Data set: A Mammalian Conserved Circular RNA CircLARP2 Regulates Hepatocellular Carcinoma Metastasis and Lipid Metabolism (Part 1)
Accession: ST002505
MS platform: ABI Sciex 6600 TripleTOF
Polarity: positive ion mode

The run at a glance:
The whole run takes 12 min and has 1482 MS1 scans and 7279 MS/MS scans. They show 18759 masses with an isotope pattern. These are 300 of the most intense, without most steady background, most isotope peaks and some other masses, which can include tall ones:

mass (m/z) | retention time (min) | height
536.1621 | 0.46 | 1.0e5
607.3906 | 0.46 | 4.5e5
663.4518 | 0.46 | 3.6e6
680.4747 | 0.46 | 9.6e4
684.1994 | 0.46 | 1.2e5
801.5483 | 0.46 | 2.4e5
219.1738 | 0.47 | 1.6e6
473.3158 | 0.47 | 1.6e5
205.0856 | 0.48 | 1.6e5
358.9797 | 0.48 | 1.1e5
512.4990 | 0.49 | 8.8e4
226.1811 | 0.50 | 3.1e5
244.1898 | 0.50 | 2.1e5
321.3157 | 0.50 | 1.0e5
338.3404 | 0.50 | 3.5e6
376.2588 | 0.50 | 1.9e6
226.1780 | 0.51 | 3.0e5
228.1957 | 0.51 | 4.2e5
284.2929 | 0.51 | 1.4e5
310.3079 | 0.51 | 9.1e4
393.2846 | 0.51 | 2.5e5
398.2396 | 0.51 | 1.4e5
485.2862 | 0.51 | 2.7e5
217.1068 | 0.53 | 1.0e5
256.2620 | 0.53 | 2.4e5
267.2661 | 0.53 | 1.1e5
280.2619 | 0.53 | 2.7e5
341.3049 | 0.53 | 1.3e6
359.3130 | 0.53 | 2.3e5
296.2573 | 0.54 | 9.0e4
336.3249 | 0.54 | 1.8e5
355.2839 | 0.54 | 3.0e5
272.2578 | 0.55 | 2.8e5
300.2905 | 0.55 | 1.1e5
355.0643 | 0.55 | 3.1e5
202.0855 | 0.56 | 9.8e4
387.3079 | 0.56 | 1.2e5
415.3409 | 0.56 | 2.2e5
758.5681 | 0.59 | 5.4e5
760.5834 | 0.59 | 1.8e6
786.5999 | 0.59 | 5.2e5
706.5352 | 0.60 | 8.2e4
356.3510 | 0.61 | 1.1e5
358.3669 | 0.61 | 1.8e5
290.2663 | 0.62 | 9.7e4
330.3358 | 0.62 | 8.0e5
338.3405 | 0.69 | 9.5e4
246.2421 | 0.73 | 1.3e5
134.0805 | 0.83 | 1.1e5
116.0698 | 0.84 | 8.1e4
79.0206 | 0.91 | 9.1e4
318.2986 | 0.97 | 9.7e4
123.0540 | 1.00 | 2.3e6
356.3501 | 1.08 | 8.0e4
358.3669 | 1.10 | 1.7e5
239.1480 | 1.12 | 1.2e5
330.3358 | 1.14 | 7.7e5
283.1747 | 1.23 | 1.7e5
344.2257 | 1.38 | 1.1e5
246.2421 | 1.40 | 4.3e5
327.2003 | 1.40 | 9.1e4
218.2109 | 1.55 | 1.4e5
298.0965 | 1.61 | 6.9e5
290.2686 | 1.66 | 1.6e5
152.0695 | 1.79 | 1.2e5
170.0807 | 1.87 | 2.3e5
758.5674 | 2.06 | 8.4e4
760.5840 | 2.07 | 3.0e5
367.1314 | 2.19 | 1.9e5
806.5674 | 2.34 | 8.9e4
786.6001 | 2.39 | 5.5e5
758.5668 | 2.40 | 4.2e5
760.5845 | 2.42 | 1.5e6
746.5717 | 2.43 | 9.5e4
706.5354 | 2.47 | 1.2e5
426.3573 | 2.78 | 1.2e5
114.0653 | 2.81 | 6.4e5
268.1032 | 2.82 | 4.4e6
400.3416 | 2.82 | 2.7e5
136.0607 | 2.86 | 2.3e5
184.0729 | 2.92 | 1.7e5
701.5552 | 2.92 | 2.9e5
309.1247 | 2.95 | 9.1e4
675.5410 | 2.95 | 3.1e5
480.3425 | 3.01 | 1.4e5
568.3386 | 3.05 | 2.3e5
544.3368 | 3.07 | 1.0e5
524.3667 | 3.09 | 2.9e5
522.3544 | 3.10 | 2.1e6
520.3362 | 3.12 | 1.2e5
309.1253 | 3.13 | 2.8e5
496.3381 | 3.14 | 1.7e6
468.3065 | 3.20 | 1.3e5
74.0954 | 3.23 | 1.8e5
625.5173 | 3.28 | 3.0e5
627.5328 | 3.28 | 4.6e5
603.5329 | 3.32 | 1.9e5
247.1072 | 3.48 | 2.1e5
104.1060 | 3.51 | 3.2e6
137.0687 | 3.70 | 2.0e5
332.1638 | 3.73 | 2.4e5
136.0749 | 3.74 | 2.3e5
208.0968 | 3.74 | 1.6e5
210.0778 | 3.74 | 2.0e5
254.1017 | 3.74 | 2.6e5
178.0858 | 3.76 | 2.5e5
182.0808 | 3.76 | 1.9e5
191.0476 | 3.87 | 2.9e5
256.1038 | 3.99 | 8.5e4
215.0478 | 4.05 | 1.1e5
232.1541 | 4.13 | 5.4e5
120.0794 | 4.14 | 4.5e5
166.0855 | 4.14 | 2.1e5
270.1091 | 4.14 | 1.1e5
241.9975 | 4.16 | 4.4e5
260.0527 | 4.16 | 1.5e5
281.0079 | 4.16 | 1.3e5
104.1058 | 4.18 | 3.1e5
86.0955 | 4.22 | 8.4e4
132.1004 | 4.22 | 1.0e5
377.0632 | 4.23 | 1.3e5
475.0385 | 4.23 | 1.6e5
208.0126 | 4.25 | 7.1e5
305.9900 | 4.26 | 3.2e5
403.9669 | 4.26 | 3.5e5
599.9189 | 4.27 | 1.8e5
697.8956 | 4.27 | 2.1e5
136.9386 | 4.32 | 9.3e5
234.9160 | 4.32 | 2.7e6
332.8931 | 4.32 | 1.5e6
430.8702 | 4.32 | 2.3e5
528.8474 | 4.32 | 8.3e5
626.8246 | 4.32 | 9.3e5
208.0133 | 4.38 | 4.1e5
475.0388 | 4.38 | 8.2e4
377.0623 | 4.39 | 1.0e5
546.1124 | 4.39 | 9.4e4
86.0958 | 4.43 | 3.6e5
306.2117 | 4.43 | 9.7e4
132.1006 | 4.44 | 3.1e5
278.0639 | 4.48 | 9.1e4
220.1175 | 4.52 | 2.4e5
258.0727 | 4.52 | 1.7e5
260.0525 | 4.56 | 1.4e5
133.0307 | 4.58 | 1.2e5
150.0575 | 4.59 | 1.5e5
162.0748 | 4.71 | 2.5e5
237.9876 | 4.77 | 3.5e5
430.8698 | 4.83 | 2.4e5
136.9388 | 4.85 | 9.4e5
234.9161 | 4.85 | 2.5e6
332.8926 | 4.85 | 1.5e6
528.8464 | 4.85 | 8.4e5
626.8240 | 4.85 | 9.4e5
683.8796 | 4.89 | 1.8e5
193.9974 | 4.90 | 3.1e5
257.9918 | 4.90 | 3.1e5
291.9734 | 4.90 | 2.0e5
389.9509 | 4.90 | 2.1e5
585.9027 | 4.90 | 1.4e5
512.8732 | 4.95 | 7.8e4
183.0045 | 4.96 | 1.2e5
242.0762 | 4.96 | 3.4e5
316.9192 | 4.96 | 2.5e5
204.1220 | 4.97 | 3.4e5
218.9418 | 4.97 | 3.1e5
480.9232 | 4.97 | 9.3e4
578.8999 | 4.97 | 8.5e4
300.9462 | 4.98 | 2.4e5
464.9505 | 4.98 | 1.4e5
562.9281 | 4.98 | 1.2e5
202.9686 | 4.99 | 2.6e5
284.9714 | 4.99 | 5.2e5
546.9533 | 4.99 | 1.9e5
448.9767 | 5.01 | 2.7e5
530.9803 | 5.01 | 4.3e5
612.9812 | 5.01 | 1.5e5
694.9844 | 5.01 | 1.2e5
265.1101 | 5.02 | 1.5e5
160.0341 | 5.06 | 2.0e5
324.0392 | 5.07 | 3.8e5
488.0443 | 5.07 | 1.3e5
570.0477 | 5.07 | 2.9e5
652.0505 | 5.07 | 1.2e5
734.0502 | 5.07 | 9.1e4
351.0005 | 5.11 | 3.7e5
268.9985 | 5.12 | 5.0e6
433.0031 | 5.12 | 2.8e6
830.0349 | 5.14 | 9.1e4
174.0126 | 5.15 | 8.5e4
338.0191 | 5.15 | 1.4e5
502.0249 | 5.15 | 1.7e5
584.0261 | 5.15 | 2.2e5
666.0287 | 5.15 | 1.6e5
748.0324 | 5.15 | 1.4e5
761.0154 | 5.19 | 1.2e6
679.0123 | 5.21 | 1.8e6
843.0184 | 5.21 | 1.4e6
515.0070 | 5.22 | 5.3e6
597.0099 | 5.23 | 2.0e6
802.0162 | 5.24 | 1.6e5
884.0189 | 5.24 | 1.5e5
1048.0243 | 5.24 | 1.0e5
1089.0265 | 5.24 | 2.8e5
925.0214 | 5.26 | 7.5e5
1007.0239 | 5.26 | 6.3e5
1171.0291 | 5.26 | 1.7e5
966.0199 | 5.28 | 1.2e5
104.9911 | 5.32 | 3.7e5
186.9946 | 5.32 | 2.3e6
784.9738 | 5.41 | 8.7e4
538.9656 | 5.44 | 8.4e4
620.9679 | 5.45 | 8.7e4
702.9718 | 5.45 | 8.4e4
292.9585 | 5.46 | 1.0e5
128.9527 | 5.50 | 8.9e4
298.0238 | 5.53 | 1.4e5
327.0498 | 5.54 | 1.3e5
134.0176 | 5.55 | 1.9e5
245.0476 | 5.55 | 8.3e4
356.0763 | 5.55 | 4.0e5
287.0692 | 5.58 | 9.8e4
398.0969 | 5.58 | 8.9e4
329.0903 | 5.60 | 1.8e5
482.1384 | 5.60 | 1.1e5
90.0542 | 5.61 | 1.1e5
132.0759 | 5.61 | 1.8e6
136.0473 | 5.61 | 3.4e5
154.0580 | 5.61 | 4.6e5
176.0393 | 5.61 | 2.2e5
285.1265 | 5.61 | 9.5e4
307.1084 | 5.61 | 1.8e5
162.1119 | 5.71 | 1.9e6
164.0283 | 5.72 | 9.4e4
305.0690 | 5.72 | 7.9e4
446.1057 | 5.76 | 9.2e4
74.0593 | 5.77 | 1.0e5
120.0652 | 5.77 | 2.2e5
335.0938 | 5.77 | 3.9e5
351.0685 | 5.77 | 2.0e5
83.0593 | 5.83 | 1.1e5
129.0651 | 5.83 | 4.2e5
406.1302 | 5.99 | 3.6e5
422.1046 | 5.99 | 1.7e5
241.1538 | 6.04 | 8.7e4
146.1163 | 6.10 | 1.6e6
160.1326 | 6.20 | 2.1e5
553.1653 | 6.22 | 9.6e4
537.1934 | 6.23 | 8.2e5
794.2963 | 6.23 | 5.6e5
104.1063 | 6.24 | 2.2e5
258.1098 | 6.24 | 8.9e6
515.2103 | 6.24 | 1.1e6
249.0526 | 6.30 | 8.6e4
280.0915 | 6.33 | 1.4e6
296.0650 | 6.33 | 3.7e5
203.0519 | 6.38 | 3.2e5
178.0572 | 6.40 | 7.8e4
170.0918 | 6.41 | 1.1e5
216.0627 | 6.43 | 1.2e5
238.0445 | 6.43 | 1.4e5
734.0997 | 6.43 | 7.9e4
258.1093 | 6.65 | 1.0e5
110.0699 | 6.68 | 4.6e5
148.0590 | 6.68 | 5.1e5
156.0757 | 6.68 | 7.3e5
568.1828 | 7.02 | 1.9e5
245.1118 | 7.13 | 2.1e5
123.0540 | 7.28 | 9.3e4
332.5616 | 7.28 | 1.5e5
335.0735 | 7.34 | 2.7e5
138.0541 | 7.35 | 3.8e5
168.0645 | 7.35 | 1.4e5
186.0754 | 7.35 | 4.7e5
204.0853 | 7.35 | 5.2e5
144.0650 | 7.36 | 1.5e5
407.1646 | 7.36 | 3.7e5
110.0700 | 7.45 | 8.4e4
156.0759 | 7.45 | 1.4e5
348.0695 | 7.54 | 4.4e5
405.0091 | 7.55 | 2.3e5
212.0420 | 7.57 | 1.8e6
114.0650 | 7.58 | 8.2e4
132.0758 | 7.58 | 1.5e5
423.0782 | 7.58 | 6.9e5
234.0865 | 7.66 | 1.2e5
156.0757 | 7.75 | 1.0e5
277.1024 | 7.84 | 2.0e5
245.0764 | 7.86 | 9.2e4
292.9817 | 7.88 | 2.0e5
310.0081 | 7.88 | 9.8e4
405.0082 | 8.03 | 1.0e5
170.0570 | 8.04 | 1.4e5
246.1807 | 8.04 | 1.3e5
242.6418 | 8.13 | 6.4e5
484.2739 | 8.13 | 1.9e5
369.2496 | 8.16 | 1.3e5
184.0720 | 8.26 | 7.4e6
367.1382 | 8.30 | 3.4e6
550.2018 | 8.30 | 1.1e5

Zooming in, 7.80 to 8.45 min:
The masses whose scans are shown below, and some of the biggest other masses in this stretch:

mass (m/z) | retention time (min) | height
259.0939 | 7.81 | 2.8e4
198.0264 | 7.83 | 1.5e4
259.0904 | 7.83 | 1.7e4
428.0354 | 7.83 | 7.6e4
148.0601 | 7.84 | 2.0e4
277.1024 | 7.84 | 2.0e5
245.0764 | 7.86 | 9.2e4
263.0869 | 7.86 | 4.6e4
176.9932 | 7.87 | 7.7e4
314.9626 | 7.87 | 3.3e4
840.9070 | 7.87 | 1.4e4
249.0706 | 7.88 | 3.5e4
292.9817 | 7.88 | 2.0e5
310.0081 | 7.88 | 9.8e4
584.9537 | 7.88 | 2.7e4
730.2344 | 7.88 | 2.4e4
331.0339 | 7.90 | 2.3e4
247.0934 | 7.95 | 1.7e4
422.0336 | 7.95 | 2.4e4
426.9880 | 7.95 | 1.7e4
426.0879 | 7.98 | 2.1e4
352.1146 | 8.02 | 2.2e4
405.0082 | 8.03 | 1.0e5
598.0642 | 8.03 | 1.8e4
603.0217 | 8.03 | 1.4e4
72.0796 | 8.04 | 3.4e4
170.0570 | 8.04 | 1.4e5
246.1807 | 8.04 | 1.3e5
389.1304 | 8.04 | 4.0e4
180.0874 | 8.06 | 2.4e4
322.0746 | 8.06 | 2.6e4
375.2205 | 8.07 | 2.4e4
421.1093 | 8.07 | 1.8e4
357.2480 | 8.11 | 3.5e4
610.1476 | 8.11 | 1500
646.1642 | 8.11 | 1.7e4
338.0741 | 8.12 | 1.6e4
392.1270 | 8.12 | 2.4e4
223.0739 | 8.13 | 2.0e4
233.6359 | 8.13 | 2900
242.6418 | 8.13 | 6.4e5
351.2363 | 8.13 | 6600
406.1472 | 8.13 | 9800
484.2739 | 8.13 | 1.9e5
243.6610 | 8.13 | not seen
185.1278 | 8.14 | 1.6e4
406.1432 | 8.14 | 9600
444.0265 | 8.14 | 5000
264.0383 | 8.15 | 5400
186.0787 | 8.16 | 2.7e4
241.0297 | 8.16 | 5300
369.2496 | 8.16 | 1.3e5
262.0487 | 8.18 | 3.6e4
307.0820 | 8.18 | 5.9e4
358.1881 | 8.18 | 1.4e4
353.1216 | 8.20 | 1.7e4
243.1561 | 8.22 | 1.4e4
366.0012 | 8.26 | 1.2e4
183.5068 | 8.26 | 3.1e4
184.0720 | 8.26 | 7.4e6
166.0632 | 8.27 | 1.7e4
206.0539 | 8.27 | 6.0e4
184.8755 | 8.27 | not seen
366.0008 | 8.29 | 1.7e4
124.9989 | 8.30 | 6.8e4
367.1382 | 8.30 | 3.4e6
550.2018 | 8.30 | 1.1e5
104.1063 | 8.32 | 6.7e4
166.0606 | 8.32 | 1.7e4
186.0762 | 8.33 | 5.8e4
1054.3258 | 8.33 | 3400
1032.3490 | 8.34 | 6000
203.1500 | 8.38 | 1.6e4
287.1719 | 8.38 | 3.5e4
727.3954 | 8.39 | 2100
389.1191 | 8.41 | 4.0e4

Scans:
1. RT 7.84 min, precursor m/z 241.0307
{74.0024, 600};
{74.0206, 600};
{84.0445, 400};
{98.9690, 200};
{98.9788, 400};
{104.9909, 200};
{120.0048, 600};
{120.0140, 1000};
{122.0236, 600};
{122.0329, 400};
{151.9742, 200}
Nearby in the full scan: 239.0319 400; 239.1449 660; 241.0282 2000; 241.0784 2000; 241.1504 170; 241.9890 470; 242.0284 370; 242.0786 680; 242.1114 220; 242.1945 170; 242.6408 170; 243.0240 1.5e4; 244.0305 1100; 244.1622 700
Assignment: The ion is C6H13N2O4S2+. Class: Carboxylic acids and derivatives. The spectrum may be mixed.
Peak assignments: m/z 122.0236 C6H4NO2+; m/z 84.0445 C4H6NO+

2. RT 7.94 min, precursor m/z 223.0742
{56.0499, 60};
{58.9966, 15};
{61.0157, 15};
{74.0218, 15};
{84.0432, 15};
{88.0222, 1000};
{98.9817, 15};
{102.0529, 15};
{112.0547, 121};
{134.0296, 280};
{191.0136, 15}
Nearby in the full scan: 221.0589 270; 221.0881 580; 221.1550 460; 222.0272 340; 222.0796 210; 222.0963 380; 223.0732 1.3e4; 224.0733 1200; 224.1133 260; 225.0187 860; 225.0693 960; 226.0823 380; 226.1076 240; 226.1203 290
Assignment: Likely Cystathionine, NC(CCSCC(N)C(=O)O)C(=O)O (C7H14N2O4S, [M+H]+). Class: Carboxylic acids and derivatives.
Peak assignments: m/z 88.0222 C3H6NS+; m/z 56.0499 C3H6N+
Chance of each structure for C7H14N2O4S [M+H]+: Cystathionine, NC(CCSCC(N)C(=O)O)C(=O)O: 88%; something else: 12%

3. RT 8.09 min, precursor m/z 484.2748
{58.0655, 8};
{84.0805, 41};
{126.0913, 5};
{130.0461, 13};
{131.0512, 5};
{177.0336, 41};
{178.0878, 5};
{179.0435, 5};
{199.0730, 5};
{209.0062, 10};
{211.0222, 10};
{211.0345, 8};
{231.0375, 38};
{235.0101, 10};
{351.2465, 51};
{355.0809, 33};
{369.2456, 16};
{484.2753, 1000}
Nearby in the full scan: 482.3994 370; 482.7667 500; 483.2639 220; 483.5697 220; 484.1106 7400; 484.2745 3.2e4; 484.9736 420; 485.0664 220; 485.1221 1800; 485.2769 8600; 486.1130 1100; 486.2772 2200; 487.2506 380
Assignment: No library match. Formula: undetermined. By mass alone: 84.0805 C5H10N+, 58.0655 C3H8N+. Often a marker: 84.0805 (lysine or pipecolate immonium); isomers are possible.

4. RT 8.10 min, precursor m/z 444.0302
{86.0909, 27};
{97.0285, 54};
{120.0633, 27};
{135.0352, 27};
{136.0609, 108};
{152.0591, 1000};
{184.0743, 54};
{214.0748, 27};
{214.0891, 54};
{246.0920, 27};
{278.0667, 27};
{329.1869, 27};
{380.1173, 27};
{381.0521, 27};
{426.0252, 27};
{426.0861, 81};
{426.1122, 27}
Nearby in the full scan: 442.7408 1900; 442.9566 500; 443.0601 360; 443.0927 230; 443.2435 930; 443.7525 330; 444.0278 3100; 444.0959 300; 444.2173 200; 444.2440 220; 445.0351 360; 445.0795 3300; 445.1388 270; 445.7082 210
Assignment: [M+H]+ of C10H15N5O11P2; best candidate, uncertain: Guanosine diphosphate, Nc1nc(=O)c2ncn(C3OC(COP(=O)(O)OP(=O)(O)O)C(O)C3O)c2[nH]1. Class: Purine nucleotides.
Peak assignments: m/z 97.0285 C5H5O2+
Chance of each structure for C10H15N5O11P2 [M+H]+: Guanosine diphosphate, Nc1nc(=O)c2ncn(C3OC(COP(=O)(O)OP(=O)(O)O)C(O)C3O)c2[nH]1: 70%; something else: 30%

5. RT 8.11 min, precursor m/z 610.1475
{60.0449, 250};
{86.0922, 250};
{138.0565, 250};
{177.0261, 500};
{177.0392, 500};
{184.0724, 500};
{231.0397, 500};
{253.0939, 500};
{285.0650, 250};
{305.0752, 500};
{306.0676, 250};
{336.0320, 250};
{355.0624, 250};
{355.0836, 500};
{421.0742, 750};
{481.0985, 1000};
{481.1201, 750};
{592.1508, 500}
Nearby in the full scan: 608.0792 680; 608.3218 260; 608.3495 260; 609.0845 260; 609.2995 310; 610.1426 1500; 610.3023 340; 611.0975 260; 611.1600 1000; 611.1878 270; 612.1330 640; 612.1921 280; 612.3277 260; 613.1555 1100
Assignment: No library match. Formula: undetermined. By mass alone: 60.0449 C2H6NO+. The spectrum may be mixed.

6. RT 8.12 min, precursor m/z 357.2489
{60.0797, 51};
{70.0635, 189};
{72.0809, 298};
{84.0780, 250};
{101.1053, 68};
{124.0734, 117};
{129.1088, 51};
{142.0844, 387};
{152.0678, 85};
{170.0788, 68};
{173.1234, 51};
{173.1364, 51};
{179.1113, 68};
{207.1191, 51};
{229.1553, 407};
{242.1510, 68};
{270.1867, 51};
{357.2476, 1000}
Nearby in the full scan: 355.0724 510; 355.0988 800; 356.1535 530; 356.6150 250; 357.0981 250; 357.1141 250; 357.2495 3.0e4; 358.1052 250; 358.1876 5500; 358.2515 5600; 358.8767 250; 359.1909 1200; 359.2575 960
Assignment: Likely formula C17H32N4O4 ([M+H]+, ion C17H33N4O4+). This spectrum alone may not be enough to confirm it.
Peak assignments: m/z 357.2476 C17H33N4O4+ precursor; m/z 229.1553 C11H21N2O3+; m/z 152.0678 C3H10N3O4+; m/z 72.0809 C4H10N+; m/z 60.0797 C3H10N+

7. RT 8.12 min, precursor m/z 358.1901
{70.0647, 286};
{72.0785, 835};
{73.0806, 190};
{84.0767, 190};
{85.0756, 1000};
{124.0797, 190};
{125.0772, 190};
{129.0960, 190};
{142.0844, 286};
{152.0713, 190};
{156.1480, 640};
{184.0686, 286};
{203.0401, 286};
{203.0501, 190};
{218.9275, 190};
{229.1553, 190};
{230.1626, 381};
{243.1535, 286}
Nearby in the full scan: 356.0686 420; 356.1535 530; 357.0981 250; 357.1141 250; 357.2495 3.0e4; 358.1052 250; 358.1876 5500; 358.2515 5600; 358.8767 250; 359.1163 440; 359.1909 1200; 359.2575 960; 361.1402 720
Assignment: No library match. Formula: undetermined. By mass alone: 156.1480 C8H18N3+, 85.0756 C4H9N2+, 70.0647 C4H8N+. Often a marker: 70.0647 (proline immonium); isomers are possible. The spectrum may be mixed.

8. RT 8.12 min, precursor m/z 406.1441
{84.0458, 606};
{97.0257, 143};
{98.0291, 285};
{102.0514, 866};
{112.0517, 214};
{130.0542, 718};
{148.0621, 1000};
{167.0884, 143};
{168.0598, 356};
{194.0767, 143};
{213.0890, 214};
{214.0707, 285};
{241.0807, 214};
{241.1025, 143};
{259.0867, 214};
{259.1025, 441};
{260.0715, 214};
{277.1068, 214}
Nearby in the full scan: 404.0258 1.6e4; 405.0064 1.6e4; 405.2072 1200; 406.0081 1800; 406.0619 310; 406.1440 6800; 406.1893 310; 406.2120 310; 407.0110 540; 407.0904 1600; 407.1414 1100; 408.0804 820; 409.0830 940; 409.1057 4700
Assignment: [M+H]+ of C15H23N3O10; best candidate, uncertain: H-gamma-Glu-gamma-Glu-Glu-OH, NC(CCC(=O)NC(CCC(=O)NC(CCC(=O)O)C(=O)O)C(=O)O)C(=O)O. Class: Carboxylic acids and derivatives. This scan alone may not settle the call.
Peak assignments: m/z 260.0715 C5H14N3O9+; m/z 259.1025 C8H19O9+; m/z 241.1025 C7H17N2O7+; m/z 241.0807 C10H13N2O5+; m/z 214.0707 C9H12NO5+; m/z 194.0767 C5H12N3O5+; m/z 168.0598 C3H10N3O5+; m/z 84.0458 C4H6NO+
Chance of each structure for C15H23N3O10 [M+H]+: H-gamma-Glu-gamma-Glu-Glu-OH, NC(CCC(=O)NC(CCC(=O)NC(CCC(=O)O)C(=O)O)C(=O)O)C(=O)O: 51%; H-Glu-Glu-Glu-OH, NC(CCC(=O)O)C(=O)NC(CCC(=O)O)C(=O)NC(CCC(=O)O)C(=O)O: 5%; NC(CCC(=O)NC(CCC(=O)O)C(=O)NC(CCC(=O)O)C(=O)O)C(=O)O: 4%; NC(CCC(=O)O)C(=O)NC(CCC(=O)NC(CCC(=O)O)C(=O)O)C(=O)O: 3%; something else: 37%

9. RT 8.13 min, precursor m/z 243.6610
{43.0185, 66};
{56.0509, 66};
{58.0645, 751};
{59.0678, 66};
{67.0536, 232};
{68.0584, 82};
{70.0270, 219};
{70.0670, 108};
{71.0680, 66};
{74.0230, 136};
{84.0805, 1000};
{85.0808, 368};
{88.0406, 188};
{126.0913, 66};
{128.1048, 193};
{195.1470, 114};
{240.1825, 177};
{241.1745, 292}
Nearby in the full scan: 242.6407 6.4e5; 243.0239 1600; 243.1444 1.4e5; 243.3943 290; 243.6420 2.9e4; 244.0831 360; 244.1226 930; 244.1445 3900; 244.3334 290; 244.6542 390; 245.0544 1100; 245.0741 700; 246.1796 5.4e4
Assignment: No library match. Formula: undetermined. By mass alone: 43.0185 C2H3O+.

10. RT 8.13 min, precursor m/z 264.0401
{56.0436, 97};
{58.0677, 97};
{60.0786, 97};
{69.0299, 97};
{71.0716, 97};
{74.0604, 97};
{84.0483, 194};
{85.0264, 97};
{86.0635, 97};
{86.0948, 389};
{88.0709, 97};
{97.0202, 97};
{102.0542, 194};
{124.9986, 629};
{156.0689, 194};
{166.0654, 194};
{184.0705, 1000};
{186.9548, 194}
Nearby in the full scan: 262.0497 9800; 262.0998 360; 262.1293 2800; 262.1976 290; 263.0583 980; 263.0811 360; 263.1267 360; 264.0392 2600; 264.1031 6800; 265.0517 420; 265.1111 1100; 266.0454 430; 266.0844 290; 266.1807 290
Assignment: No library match. Formula: undetermined. By mass alone: 74.0604 C3H8NO+. The spectrum may be mixed.

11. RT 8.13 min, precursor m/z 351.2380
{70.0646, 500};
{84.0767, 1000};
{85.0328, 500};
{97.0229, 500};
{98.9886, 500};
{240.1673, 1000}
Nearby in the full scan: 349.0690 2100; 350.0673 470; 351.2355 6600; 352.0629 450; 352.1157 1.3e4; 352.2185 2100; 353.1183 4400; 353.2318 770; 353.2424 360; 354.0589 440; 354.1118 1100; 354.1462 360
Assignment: Ion formula probably C18H31N4O3+. This ion alone may not settle the call.

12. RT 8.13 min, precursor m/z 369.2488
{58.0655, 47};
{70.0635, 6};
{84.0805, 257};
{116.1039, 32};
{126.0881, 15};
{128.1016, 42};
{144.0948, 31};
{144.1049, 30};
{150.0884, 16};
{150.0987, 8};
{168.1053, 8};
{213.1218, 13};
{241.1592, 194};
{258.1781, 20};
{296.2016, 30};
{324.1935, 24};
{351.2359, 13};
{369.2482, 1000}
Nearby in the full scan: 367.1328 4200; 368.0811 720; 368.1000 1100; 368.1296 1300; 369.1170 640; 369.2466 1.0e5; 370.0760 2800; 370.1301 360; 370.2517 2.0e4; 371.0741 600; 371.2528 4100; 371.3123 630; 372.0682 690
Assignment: Ion formula probably C18H33N4O4+.
Peak assignments: m/z 369.2482 C18H33N4O4+ precursor; m/z 351.2359 C18H31N4O3+ (loss of H2O); m/z 324.1935 C16H26N3O4+ (loss of C2H7N); m/z 213.1218 C10H17N2O3+; m/z 84.0805 C5H10N+; m/z 58.0655 C3H8N+

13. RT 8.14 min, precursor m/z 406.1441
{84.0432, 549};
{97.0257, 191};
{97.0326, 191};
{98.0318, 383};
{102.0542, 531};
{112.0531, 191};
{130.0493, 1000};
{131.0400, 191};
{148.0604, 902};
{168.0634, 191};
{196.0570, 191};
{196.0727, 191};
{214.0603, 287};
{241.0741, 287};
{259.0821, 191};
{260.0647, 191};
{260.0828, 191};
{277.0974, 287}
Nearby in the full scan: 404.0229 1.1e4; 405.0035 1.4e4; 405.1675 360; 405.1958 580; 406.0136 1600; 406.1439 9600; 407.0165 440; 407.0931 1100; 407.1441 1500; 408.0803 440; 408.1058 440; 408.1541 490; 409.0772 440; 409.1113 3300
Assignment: Ion formula probably C15H24N3O10+. Class: Carboxylic acids and derivatives.
Peak assignments: m/z 260.0647 C12H10N3O4+; m/z 259.0821 C11H15O7+; m/z 214.0603 C11H8N3O2+; m/z 196.0570 C4H10N3O6+; m/z 148.0604 C5H10NO4+; m/z 130.0493 C5H8NO3+; m/z 102.0542 C4H8NO2+; m/z 84.0432 C4H6NO+
Chance of each structure for C15H23N3O10 [M+H]+: H-gamma-Glu-gamma-Glu-Glu-OH, NC(CCC(=O)NC(CCC(=O)NC(CCC(=O)O)C(=O)O)C(=O)O)C(=O)O: 32%; NC(CCC(=O)NC(CCC(=O)O)C(=O)NC(CCC(=O)O)C(=O)O)C(=O)O: 10%; H-Glu-Glu-Glu-OH, NC(CCC(=O)O)C(=O)NC(CCC(=O)O)C(=O)NC(CCC(=O)O)C(=O)O: 9%; something else: 49%

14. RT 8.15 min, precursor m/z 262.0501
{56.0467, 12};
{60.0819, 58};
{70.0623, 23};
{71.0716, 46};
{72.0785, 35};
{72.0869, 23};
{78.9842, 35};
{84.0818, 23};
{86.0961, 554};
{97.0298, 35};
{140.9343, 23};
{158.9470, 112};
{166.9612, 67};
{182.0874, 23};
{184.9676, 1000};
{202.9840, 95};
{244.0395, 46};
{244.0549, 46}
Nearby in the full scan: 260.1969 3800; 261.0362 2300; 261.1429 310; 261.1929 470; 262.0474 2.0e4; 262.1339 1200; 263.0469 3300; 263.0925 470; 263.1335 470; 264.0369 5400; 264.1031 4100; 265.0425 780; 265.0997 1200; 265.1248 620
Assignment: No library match. Formula: undetermined. By mass alone: 60.0819 C3H10N+.

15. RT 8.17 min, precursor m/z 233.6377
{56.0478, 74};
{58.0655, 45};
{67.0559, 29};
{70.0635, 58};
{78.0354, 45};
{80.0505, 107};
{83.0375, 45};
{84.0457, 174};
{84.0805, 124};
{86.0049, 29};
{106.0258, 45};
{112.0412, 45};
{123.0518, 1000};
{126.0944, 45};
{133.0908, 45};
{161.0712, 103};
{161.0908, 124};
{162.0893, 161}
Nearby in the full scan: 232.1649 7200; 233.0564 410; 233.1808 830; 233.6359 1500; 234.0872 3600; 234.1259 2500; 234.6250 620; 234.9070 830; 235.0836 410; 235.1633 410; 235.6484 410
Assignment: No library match. Formula: undetermined. The spectrum may be mixed.

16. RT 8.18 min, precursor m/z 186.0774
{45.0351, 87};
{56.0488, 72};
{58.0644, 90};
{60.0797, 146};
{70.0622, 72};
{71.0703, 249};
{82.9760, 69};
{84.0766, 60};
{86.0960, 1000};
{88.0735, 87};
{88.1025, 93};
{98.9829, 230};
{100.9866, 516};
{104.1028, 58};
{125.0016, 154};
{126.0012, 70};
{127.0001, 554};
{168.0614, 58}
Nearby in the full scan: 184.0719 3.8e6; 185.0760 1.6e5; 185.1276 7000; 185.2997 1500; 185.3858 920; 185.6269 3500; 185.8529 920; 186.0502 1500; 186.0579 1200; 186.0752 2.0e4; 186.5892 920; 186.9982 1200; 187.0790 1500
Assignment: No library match. Formula: undetermined. By mass alone: 60.0797 C3H10N+, 58.0644 C3H8N+, 56.0488 C3H6N+.

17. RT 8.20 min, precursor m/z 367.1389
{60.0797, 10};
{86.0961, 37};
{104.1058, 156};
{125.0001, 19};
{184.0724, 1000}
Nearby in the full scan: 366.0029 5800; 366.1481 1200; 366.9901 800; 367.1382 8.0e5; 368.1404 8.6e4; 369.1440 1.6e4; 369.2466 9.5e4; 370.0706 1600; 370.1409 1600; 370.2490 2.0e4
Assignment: The ion is C10H29N2O8P2+. This ion alone may not settle the call.
Peak assignments: m/z 184.0724 C5H15NO4P+; m/z 104.1058 C5H14NO+

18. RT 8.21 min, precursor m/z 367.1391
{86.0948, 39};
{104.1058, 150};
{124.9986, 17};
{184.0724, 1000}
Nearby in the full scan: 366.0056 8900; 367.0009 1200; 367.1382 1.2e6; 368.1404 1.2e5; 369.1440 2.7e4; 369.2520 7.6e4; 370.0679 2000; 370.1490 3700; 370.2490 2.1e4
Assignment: The ion is C10H29N2O8P2+. This ion alone may not settle the call.
Peak assignments: m/z 184.0724 C5H15NO4P+; m/z 104.1058 C5H14NO+

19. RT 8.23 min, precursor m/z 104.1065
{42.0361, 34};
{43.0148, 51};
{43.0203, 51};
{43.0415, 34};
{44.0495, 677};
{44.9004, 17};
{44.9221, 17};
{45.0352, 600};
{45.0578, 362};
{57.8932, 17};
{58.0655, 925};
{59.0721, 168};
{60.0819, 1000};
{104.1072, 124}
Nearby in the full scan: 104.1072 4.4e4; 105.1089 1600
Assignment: Elutes with scan 17, whose fragments include this mass, so it may be a piece broken off in the ion source. Without that clue: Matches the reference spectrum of Choline. Formula C5H14NO, ion [M]+, structure C[N+](C)(C)CCO. Class: Organonitrogen compounds.
Peak assignments: m/z 104.1072 C5H14NO+ precursor; m/z 60.0819 C3H10N+ protonated trimethylamine; m/z 58.0655 C3H8N+ dimethyliminium; m/z 44.0495 C2H6N+ (loss of C3H8O)

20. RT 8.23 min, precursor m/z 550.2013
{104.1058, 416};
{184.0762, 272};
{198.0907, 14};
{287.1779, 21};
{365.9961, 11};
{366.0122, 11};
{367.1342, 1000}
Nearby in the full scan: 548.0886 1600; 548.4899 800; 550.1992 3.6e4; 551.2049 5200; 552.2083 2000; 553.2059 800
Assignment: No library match. Ranked ion formulas (unconfirmed): C25H32N3O11+, score 0.11. By mass alone: 104.1058 C5H14NO+. Often a marker: 104.1058 (choline); isomers are possible.

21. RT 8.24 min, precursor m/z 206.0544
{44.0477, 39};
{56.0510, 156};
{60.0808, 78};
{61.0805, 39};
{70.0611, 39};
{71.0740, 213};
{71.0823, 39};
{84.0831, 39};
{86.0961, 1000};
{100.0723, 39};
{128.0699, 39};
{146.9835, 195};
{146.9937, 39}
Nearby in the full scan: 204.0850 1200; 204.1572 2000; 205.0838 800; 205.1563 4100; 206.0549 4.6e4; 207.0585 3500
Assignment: The ion is C5H14NNaO4P+. This ion alone may not settle the call.
Peak assignments: m/z 86.0961 C5H12N+; m/z 60.0808 C3H10N+

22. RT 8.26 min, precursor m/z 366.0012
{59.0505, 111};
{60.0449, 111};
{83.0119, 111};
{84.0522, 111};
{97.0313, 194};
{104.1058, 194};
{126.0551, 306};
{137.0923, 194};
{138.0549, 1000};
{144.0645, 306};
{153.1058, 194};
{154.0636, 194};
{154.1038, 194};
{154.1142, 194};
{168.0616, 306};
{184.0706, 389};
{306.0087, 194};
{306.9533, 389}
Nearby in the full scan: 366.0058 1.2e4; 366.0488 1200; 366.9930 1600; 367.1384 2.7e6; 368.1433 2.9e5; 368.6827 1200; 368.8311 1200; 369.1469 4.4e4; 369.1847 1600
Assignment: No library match. Formula: undetermined. By mass alone: 104.1058 C5H14NO+, 60.0449 C2H6NO+, 59.0505 C3H7O+. Often a marker: 104.1058 (choline); isomers are possible.

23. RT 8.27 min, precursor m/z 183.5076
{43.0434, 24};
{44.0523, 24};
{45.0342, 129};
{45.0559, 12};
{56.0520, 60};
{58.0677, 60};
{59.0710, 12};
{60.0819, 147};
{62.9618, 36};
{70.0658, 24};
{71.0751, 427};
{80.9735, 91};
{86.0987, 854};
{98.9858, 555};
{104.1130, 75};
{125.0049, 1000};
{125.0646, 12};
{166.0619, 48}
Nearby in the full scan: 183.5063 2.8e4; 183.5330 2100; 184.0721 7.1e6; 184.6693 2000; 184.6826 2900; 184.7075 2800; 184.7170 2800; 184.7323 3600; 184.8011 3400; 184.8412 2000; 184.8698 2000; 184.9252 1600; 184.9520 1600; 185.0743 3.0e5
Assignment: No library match. Formula: undetermined. The spectrum may be mixed.

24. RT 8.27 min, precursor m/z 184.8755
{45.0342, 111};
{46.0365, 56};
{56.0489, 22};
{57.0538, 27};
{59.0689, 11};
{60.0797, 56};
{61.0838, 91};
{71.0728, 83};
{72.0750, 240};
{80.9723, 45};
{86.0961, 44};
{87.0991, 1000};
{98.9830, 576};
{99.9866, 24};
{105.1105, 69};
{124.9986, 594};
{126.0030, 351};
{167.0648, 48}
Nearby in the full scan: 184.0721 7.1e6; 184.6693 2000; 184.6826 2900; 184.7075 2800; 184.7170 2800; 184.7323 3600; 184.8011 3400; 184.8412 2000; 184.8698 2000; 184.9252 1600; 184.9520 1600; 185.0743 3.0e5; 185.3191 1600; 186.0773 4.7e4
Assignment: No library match. Formula: undetermined.

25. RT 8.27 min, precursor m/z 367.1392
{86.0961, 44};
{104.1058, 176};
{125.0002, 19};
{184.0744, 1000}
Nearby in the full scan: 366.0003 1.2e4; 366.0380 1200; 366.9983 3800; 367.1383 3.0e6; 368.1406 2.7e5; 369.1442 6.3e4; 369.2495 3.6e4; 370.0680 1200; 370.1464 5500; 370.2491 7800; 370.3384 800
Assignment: Comes out with scan 21, and together they fit one molecule, C5H14NO4P, as [M+Na]+ there and [2M+H]+ here. The ion is then C10H29N2O8P2+.
Peak assignments: m/z 184.0744 C5H15NO4P+; m/z 104.1058 C5H14NO+; m/z 86.0961 C5H12N+

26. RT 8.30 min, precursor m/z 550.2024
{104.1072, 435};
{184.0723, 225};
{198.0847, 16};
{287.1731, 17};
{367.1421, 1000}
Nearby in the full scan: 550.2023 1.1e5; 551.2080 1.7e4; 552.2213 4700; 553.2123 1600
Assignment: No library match. Ranked ion formulas (unconfirmed): C25H32N3O11+, score 0.11. By mass alone: 104.1072 C5H14NO+. Often a marker: 104.1072 (choline); isomers are possible.

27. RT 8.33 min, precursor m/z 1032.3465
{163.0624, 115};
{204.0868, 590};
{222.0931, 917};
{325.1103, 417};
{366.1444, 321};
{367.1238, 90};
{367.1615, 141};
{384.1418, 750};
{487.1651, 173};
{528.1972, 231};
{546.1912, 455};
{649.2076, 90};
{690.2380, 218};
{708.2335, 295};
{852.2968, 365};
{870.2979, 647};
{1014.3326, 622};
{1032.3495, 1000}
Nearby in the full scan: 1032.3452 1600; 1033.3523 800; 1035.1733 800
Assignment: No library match. Formula: undetermined. Losses from the precursor: H2O to 1014.3326, C6H10O5 to 870.2979.

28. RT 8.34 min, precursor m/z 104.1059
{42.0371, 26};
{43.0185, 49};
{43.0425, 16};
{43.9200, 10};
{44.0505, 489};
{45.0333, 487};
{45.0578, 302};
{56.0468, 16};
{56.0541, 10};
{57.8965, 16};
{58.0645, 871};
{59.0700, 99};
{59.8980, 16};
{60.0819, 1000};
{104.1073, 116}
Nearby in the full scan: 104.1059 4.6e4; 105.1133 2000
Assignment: Appears at about the same time as scan 17, which has this ion among its fragments, so it may be a piece broken off in the ion source. Without that clue: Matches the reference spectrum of Choline. Formula C5H14NO, ion [M]+, structure C[N+](C)(C)CCO. A positional isomer or stereoisomer could give the same spectrum. (Organonitrogen compounds).
Peak assignments: m/z 104.1073 C5H14NO+ precursor; m/z 60.0819 C3H10N+ protonated trimethylamine; m/z 58.0645 C3H8N+ dimethyliminium; m/z 45.0333 C2H5O+ (loss of C3H9N); m/z 44.0505 C2H6N+ (loss of C3H8O); m/z 43.0185 C2H3O+

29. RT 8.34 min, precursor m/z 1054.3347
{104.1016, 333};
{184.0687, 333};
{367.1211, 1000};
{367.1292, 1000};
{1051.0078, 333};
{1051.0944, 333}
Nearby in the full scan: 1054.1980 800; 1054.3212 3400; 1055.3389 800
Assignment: Ion formula probably C38H65NNaO31+. This ion alone may not settle the call.

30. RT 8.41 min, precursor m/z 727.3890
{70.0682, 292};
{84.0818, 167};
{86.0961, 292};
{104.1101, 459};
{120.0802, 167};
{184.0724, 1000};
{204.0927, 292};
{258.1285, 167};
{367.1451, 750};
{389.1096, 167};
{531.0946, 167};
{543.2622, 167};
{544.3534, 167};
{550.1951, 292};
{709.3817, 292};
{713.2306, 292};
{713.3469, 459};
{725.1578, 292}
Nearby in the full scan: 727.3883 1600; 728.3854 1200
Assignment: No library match. Formula: undetermined. Losses from the precursor: H2O to 709.3817. By mass alone: 86.0961 C5H12N+, 84.0818 C5H10N+. Often a marker: 84.0818 (lysine or pipecolate immonium); isomers are possible.

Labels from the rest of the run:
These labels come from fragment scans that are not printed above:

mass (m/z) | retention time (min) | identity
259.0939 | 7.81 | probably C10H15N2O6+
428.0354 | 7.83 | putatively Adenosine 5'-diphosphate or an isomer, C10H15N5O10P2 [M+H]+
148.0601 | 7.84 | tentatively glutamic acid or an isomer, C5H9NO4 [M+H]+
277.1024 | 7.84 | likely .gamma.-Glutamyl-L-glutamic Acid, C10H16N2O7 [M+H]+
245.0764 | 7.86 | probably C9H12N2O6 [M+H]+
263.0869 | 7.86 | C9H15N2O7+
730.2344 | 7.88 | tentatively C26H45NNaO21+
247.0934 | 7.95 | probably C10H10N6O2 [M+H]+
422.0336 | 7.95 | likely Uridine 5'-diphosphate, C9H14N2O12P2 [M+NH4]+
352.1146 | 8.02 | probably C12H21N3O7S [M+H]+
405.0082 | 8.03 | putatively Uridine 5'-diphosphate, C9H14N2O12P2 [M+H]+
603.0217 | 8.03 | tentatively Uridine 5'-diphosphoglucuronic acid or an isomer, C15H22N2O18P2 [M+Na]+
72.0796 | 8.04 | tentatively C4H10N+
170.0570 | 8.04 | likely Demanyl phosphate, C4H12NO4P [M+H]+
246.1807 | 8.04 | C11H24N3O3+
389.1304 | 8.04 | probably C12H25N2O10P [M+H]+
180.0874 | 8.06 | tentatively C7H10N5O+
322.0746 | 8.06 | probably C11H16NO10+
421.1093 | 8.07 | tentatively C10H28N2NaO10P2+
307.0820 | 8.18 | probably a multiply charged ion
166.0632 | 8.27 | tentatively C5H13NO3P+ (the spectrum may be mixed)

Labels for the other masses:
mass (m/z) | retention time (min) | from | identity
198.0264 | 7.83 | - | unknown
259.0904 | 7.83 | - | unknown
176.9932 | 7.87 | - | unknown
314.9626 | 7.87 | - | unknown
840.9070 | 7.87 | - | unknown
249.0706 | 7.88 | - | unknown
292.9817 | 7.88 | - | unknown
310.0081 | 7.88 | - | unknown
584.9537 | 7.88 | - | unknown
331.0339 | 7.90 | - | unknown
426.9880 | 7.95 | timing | probably [M+Na]+ of the molecule that gives 422.0336 (likely Uridine 5'-diphosphate)
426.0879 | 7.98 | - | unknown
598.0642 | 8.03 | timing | probably [M+NH4]+ of the molecule that gives 603.0217 (tentatively Uridine 5'-diphosphoglucuronic acid or an isomer)
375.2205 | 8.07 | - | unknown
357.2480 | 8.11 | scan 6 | probably C17H32N4O4 [M+H]+
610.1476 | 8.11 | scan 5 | unknown
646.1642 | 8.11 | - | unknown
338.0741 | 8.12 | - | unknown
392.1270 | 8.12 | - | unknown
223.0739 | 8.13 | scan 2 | likely Cystathionine, C7H14N2O4S [M+H]+
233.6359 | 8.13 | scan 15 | unknown
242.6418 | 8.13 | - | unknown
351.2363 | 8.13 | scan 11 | tentatively C18H31N4O3+
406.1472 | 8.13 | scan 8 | tentatively H-gamma-Glu-gamma-Glu-Glu-OH, C15H23N3O10 [M+H]+
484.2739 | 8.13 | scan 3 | unknown
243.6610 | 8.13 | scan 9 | unknown
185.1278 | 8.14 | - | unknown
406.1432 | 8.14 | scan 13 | tentatively C15H24N3O10+
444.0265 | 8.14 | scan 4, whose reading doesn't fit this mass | unknown
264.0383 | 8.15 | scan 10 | unknown
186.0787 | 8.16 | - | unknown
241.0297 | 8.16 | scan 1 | C6H13N2O4S2+ (the spectrum may be mixed)
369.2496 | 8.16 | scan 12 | tentatively C18H33N4O4+
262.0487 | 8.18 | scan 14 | unknown
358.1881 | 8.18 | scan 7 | unknown
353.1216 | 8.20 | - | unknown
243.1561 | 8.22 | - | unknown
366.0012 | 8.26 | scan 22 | unknown
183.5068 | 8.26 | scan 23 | unknown
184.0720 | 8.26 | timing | probably [M+H]+ of the molecule that gives 206.0539 (C5H14NO4P)
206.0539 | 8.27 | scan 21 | probably C5H14NNaO4P+, which with 184.0720 and 367.1382 fits [M+Na]+ of C5H14NO4P
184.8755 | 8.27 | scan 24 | unknown
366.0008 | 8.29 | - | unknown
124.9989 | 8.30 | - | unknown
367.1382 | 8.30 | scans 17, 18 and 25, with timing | probably [2M+H]+ of the molecule that gives 206.0539 (C5H14NO4P)
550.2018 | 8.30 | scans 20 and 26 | unknown
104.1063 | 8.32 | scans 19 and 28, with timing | putatively Choline, C5H14NO [M]+, though it may just be an in-source fragment of the molecule that gives 367.1382 (C10H29N2O8P2+)
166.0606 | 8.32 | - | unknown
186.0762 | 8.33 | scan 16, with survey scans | probably an isotope peak of 184.0720
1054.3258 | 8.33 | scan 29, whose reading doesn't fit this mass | unknown
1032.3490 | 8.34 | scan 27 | unknown
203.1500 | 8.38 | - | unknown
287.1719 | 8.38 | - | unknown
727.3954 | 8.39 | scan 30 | unknown
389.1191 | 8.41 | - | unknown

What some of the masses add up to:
- At 7.95 min, 2 masses probably come from one molecule, likely Uridine 5'-diphosphate (C9H14N2O12P2): 422.0336 [M+NH4]+ and 426.9880 [M+Na]+.
- At 8.03 min, 2 masses probably come from one molecule, tentatively Uridine 5'-diphosphoglucuronic acid or an isomer (C15H22N2O18P2): 603.0217 [M+Na]+ and 598.0642 [M+NH4]+.
- At 8.27 min, 3 masses probably come from one molecule, C5H14NO4P: 206.0539 [M+Na]+, 184.0720 [M+H]+ and 367.1382 [2M+H]+.